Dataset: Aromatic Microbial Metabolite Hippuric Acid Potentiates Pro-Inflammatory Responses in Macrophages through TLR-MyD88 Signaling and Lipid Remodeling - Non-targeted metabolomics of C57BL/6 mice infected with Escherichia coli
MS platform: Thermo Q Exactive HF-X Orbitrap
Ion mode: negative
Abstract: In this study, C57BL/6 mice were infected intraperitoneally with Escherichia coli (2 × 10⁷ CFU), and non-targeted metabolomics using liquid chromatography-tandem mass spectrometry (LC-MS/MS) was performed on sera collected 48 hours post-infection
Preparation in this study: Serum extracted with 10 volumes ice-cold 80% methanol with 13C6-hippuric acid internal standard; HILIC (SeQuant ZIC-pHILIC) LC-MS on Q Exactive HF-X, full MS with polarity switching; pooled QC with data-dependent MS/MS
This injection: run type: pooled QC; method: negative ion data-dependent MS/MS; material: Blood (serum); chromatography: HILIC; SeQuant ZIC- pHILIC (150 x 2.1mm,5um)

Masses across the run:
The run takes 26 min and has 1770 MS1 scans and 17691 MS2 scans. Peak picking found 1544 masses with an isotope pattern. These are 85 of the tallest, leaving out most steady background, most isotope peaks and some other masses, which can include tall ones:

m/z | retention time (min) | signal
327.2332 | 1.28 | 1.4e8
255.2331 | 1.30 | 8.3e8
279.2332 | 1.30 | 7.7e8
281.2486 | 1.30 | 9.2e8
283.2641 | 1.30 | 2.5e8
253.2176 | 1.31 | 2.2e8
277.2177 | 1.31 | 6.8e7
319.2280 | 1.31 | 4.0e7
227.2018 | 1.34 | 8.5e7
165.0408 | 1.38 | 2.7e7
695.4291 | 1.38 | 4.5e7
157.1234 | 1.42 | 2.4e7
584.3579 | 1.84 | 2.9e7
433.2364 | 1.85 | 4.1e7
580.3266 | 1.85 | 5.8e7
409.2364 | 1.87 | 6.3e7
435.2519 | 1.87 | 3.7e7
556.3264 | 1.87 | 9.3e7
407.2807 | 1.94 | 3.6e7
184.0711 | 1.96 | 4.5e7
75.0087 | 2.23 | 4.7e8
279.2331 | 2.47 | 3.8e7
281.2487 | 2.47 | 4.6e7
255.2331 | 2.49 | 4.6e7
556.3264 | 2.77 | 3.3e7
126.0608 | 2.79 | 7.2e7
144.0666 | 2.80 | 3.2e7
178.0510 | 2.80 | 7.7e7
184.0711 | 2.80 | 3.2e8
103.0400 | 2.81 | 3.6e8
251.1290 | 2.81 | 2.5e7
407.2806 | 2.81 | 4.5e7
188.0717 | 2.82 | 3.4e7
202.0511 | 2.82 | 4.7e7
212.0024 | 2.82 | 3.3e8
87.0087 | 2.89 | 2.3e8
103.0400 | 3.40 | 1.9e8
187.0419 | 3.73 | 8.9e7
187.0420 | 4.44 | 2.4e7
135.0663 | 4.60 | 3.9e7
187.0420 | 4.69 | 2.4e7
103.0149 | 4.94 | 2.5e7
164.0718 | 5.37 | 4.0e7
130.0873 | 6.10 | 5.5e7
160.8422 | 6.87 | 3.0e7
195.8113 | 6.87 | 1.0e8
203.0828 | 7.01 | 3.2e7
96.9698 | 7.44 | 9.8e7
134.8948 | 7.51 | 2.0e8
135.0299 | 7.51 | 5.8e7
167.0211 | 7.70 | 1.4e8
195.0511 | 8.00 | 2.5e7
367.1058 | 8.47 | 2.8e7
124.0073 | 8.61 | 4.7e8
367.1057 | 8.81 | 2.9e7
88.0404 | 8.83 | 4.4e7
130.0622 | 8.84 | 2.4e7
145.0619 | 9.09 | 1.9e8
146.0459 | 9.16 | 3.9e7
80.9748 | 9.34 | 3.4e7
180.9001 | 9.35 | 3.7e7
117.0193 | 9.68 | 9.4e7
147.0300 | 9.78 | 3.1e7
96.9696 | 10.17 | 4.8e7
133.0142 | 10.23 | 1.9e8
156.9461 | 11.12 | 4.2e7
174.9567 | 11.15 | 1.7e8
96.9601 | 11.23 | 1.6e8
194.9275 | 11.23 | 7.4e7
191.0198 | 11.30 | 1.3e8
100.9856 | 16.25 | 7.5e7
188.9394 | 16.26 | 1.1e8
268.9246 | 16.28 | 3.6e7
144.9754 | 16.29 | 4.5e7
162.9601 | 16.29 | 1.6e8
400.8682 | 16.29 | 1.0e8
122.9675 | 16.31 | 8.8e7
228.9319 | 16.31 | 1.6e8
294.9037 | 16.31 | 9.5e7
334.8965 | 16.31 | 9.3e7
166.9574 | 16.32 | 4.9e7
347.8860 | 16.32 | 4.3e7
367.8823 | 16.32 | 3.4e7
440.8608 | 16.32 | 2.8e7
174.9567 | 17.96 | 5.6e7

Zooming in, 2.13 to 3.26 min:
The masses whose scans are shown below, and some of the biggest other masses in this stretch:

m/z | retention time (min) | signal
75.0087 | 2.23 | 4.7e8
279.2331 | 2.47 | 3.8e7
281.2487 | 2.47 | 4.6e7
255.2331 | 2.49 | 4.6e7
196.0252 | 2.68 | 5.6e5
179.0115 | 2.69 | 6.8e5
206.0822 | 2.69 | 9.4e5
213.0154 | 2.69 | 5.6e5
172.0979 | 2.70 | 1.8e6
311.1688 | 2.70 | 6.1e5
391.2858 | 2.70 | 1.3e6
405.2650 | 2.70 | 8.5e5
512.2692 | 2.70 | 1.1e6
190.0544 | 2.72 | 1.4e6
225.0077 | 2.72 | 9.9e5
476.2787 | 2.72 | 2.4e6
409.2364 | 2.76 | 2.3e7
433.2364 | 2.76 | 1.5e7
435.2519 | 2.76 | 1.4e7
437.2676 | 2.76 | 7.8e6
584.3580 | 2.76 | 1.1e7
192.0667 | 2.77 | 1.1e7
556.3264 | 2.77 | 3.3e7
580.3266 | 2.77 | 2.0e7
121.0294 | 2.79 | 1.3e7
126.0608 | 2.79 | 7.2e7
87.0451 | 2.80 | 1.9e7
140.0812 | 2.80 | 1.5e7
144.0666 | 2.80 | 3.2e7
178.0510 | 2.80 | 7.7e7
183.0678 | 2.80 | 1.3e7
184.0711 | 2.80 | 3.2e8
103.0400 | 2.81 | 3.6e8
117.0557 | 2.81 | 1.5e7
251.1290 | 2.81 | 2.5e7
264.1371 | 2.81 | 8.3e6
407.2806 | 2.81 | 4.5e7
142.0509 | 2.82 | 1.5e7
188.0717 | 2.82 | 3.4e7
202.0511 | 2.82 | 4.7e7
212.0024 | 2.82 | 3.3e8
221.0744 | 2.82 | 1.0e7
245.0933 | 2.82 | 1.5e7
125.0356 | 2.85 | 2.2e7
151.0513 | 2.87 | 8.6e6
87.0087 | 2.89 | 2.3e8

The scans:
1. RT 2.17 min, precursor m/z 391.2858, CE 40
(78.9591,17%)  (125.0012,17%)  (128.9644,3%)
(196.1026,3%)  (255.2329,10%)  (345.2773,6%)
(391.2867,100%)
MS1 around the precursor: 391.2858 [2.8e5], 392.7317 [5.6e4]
Ion formula probably C24H39O4-.

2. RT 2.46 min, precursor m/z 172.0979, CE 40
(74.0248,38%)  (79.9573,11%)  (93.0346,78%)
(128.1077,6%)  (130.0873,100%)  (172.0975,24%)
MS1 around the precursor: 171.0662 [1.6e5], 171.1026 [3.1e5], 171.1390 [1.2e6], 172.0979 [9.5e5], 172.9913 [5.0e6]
Likely formula C8H15NO3 ([M-H]-, ion C8H14NO3-). (p = 0.99). Class: Carboxylic acids and derivatives.
Fragment ions:
  74.0248: C2H4NO2- (C6H10O lost)
  93.0346: C6H5O-
  128.1077: C7H14NO- (CO2 lost)
  130.0873: C6H12NO2- (C2H2O lost)
  172.0975: precursor
Structure candidates for C8H15NO3 [M-H]-, most likely first:
  N-acetyl-l-leucine, CC(=O)NC(CC(C)C)C(=O)O 38%
  N-acetyl-d-norleucine, CCCCC(NC(C)=O)C(=O)O 9%
  N-Acetyl-allo-isoleucine, CCC(C)C(NC(C)=O)C(=O)O 8%
  none of these 45%

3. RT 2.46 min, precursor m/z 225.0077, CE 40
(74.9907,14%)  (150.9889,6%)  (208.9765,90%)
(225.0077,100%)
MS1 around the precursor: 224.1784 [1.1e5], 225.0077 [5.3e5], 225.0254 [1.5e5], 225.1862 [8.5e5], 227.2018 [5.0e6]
Ranked ion formulas (unconfirmed): C6H9O7S- 0.86. The first would be C6H10O7S as [M-H]-. Under C6H9O7S-: assigned ions: 208.9765 C5H5O7S-, 74.9907 C2H3OS-. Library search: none. The spectrum may be mixed.

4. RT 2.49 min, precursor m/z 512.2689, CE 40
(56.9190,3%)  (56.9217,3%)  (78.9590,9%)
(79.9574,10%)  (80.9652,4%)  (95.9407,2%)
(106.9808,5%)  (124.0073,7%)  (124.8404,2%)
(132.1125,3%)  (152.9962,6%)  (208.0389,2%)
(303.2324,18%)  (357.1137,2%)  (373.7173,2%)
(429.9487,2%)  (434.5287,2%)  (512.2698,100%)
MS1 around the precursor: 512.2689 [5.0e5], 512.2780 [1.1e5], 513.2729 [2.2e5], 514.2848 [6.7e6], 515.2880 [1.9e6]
Likely formula C26H43NO7S ([M-H]-, ion C26H42NO7S-). (p = 0.83).
Fragment ions:
  80.9652: HO3S-
  106.9808: C2H3O3S-
  124.0073: C2H6NO3S-
  303.2324: C20H31O2-
  512.2698: precursor
Structure candidates for C26H43NO7S [M-H]-, most likely first:
  7-oxo-taurodeoxycholate, CC(CCC(=O)NCCS(=O)(=O)O)C1CCC2C3C(=O)CC4CC(O)CCC4(C)C3CC(O)C12C 35%
  CC(C=CC(=O)NCCS(=O)(=O)O)C1CCC2C3C(O)C(O)C4CC(O)CCC4(C)C3CCC12C 16%
  none of these 49%

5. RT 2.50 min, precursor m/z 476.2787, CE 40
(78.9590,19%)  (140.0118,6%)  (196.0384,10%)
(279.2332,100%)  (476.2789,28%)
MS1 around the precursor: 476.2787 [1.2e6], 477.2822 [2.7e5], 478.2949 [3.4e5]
Lipid: LPE 18:2 (C23H44NO7P, [M-H]-).
Fragment ions:
  78.9590: O3P-
  140.0118: C2H7NO4P-
  196.0384: C5H11NO5P-
  279.2332: C18H31O2-
  476.2789: precursor

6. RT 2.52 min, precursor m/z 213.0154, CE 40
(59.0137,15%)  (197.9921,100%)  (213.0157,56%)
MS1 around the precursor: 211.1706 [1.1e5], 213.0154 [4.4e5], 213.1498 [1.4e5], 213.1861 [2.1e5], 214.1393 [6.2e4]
Likely formula C7H6N2O6 ([M-H]-, ion C7H5N2O6-). (p = 0.92).
Structure candidates for C7H6N2O6 [M-H]-, most likely first:
  2-Methoxy-4,6-dinitrophenol, COc1cc([N+](=O)[O-])cc([N+](=O)[O-])c1O 10%
  3,5-dinitroguaiacol, COc1c(O)cc([N+](=O)[O-])cc1[N+](=O)[O-] 6%
  2-methoxy-3,4-dinitrophenol, COc1c(O)ccc([N+](=O)[O-])c1[N+](=O)[O-] 4%
  none of these 80%

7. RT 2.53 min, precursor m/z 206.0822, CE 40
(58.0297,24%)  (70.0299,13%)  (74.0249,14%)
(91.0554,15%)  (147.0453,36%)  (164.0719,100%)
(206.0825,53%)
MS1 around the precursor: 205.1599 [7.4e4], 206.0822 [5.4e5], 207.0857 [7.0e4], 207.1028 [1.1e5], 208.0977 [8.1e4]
[M-H]- of N-acetylphenylalanine (C11H13NO3); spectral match. CC(=O)NC(Cc1ccccc1)C(=O)O.
Fragment ions:
  58.0297: C2H4NO-
  70.0299: C3H4NO-
  91.0554: C7H7- (piece *Cc1ccccc1)
  147.0453: C9H7O2- (piece *C(Cc1ccccc1)C(=O)O)
  164.0719: C9H10NO2- (C2H2O lost)
  206.0825: precursor

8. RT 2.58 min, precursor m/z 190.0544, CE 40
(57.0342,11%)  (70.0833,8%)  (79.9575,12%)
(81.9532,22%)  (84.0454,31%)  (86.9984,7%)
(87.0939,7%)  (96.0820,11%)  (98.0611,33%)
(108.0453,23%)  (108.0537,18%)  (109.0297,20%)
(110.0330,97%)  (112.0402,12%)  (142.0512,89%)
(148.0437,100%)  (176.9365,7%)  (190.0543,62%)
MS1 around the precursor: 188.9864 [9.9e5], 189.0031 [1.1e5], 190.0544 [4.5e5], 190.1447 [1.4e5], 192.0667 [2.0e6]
Ion formula C7H12NO3S-; adduct and structure open. (p = 1.00).
Fragment ions:
  57.0342: C3H5O-
  84.0454: C4H6NO-
  96.0820: C6H10N- (CH2O3S lost)
  98.0611: C5H8NO- (C2H4O2S lost)
  108.0453: C6H6NO-
  109.0297: C6H5O2-
  142.0512: C6H8NO3- (CH4S lost)
  148.0437: C5H10NO2S- (C2H2O lost)
  190.0543: precursor

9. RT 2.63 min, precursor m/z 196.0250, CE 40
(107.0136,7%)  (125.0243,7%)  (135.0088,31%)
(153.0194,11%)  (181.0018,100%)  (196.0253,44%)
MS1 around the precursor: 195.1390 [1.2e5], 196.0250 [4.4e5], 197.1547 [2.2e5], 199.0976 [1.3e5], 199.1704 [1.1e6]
[M-H]- of C8H7NO5, probably 5-Nitrovanillin, COc1cc(C=O)cc([N+](=O)[O-])c1O. (p = 0.75).
Fragment ions:
  125.0243: C6H5O3- (C2HNO2 lost)
  153.0194: C7H5O4- (HNCO lost)
  196.0253: precursor
Structure candidates for C8H7NO5 [M-H]-, most likely first:
  5-Nitrovanillin, COc1cc(C=O)cc([N+](=O)[O-])c1O 75%
  none of these 25%

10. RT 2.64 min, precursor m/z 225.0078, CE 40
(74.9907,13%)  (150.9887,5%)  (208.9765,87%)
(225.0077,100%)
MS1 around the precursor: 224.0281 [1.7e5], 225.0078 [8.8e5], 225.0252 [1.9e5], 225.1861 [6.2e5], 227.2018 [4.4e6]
Ranked ion formulas (unconfirmed): C6H9O7S- 0.87. The first would be C6H10O7S as [M-H]-. Under C6H9O7S-: assigned product ions: 208.9765 C5H5O7S-, 74.9907 C2H3OS-. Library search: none. The spectrum may be mixed.

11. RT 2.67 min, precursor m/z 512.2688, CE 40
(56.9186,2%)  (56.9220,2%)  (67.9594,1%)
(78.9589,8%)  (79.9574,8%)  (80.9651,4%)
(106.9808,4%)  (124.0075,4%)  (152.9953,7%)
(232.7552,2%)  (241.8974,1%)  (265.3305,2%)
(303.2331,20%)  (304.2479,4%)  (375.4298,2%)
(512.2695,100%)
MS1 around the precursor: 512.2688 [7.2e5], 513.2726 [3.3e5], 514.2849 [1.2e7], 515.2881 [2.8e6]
Likely formula C26H43NO7S ([M-H]-, ion C26H42NO7S-). (p = 0.84).
Fragment ions:
  80.9651: HO3S-
  106.9808: C2H3O3S-
  124.0075: C2H6NO3S-
  303.2331: C20H31O2-
  512.2695: precursor
Structure candidates for C26H43NO7S [M-H]-, most likely first:
  7-oxo-taurodeoxycholate, CC(CCC(=O)NCCS(=O)(=O)O)C1CCC2C3C(=O)CC4CC(O)CCC4(C)C3CC(O)C12C 35%
  CC(C=CC(=O)NCCS(=O)(=O)O)C1CCC2C3C(O)C(O)C4CC(O)CCC4(C)C3CCC12C 16%
  none of these 49%

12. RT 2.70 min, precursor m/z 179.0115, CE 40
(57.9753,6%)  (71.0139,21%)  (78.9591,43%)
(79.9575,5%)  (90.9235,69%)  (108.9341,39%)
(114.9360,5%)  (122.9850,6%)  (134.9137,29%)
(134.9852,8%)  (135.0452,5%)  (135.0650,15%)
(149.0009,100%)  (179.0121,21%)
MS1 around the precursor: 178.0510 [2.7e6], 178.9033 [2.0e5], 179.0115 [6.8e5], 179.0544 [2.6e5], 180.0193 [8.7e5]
Ion formula probably C5H8O5P-. (p = 0.58).
Fragment ions:
  71.0139: C3H3O2-
  78.9591: O3P-
  122.9850: C2H4O4P- (C3H4O lost)
  134.9852: C3H4O4P- (C2H4O lost)
  149.0009: C4H6O4P- (CH2O lost)
  179.0121: precursor
Structure candidates for C5H9O5P [M-H]-, most likely first:
  O=P12OCC(CO)(CO1)CO2 25%
  none of these 75%

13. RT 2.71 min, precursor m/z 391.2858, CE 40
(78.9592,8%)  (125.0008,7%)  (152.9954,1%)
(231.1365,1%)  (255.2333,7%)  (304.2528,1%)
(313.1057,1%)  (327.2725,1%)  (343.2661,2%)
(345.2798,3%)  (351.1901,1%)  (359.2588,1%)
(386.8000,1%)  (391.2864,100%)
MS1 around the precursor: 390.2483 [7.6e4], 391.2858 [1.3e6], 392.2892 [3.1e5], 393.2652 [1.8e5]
Ion formula C24H39O4-; adduct and structure open.

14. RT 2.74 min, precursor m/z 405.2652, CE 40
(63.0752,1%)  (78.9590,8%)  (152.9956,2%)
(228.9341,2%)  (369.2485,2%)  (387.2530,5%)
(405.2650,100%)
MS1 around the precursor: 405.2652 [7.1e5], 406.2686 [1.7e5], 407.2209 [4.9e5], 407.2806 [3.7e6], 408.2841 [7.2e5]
Ion formula probably C24H37O5-.

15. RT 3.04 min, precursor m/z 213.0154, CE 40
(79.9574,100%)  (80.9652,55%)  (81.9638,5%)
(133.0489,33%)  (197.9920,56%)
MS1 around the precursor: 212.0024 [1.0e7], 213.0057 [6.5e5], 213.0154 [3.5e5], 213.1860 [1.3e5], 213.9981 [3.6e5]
Ion formula probably C7H5N2O6-. The call may need more than this one scan. Some main peaks are unassigned, so the spectrum may be mixed. The spectrum may be mixed.

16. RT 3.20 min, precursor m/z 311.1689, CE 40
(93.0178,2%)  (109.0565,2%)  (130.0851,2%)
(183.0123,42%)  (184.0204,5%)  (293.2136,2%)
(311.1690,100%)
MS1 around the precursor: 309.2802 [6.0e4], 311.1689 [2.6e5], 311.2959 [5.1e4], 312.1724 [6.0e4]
Ion formula probably C17H27O3S-. (p = 0.63).
Fragment ions:
  183.0123: C8H7O3S-
  184.0204: C8H8O3S-•
  311.1690: precursor
Structure candidates for C17H28O3S [M-H]-, most likely first:
  4-undecan-3-ylbenzenesulfonic acid, CCCCCCCCC(CC)c1ccc(S(=O)(=O)O)cc1 20%
  4-undecylbenzenesulfonic acid, CCCCCCCCCCCc1ccc(S(=O)(=O)O)cc1 10%
  C11-LAS, CCCCCCC(CCCC)c1ccc(S(=O)(=O)O)cc1 9%
  4-undecan-2-ylbenzenesulfonic acid, CCCCCCCCCC(C)c1ccc(S(=O)(=O)O)cc1 3%
  none of these 58%

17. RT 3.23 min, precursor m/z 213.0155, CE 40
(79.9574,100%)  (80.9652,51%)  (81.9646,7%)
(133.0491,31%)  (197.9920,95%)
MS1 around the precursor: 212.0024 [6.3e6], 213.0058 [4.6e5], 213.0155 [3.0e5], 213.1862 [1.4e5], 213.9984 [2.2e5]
Ion formula probably C7H5N2O6-. The call may need more than this one scan. The spectrum may be mixed.

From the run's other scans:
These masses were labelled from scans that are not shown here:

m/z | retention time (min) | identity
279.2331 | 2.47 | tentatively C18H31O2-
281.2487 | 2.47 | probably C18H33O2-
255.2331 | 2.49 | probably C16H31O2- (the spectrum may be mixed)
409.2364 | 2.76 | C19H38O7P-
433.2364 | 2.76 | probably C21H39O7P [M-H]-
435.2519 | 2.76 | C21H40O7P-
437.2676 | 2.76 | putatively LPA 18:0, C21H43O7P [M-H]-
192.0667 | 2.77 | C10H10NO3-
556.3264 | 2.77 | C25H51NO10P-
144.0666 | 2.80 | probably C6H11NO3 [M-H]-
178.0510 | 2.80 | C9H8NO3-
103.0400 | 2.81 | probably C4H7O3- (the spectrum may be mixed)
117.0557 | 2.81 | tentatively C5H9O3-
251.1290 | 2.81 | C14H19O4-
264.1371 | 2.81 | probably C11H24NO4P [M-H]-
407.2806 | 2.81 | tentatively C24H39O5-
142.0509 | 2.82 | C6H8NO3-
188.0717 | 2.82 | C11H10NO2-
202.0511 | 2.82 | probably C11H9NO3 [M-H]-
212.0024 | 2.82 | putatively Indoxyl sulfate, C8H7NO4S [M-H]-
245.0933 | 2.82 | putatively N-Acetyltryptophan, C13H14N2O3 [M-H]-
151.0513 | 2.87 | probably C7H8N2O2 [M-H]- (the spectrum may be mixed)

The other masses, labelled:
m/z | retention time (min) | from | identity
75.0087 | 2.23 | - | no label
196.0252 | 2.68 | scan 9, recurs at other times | likely 5-Nitrovanillin, C8H7NO5 [M-H]- (perhaps background, or a peak's tail)
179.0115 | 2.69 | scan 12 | tentatively C5H8O5P-
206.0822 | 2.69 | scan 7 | putatively N-acetylphenylalanine, C11H13NO3 [M-H]-
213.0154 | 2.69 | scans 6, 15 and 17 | probably C7H6N2O6 [M-H]-
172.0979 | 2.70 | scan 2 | probably C8H15NO3 [M-H]-
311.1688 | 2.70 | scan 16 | tentatively C17H27O3S-
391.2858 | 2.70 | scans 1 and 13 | tentatively C24H39O4-
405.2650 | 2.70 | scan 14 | tentatively C24H37O5-
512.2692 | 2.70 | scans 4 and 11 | probably C26H43NO7S [M-H]-
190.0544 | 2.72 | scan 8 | C7H12NO3S-
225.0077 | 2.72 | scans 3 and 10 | no label
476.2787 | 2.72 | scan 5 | LPE 18:2, C23H44NO7P [M-H]-
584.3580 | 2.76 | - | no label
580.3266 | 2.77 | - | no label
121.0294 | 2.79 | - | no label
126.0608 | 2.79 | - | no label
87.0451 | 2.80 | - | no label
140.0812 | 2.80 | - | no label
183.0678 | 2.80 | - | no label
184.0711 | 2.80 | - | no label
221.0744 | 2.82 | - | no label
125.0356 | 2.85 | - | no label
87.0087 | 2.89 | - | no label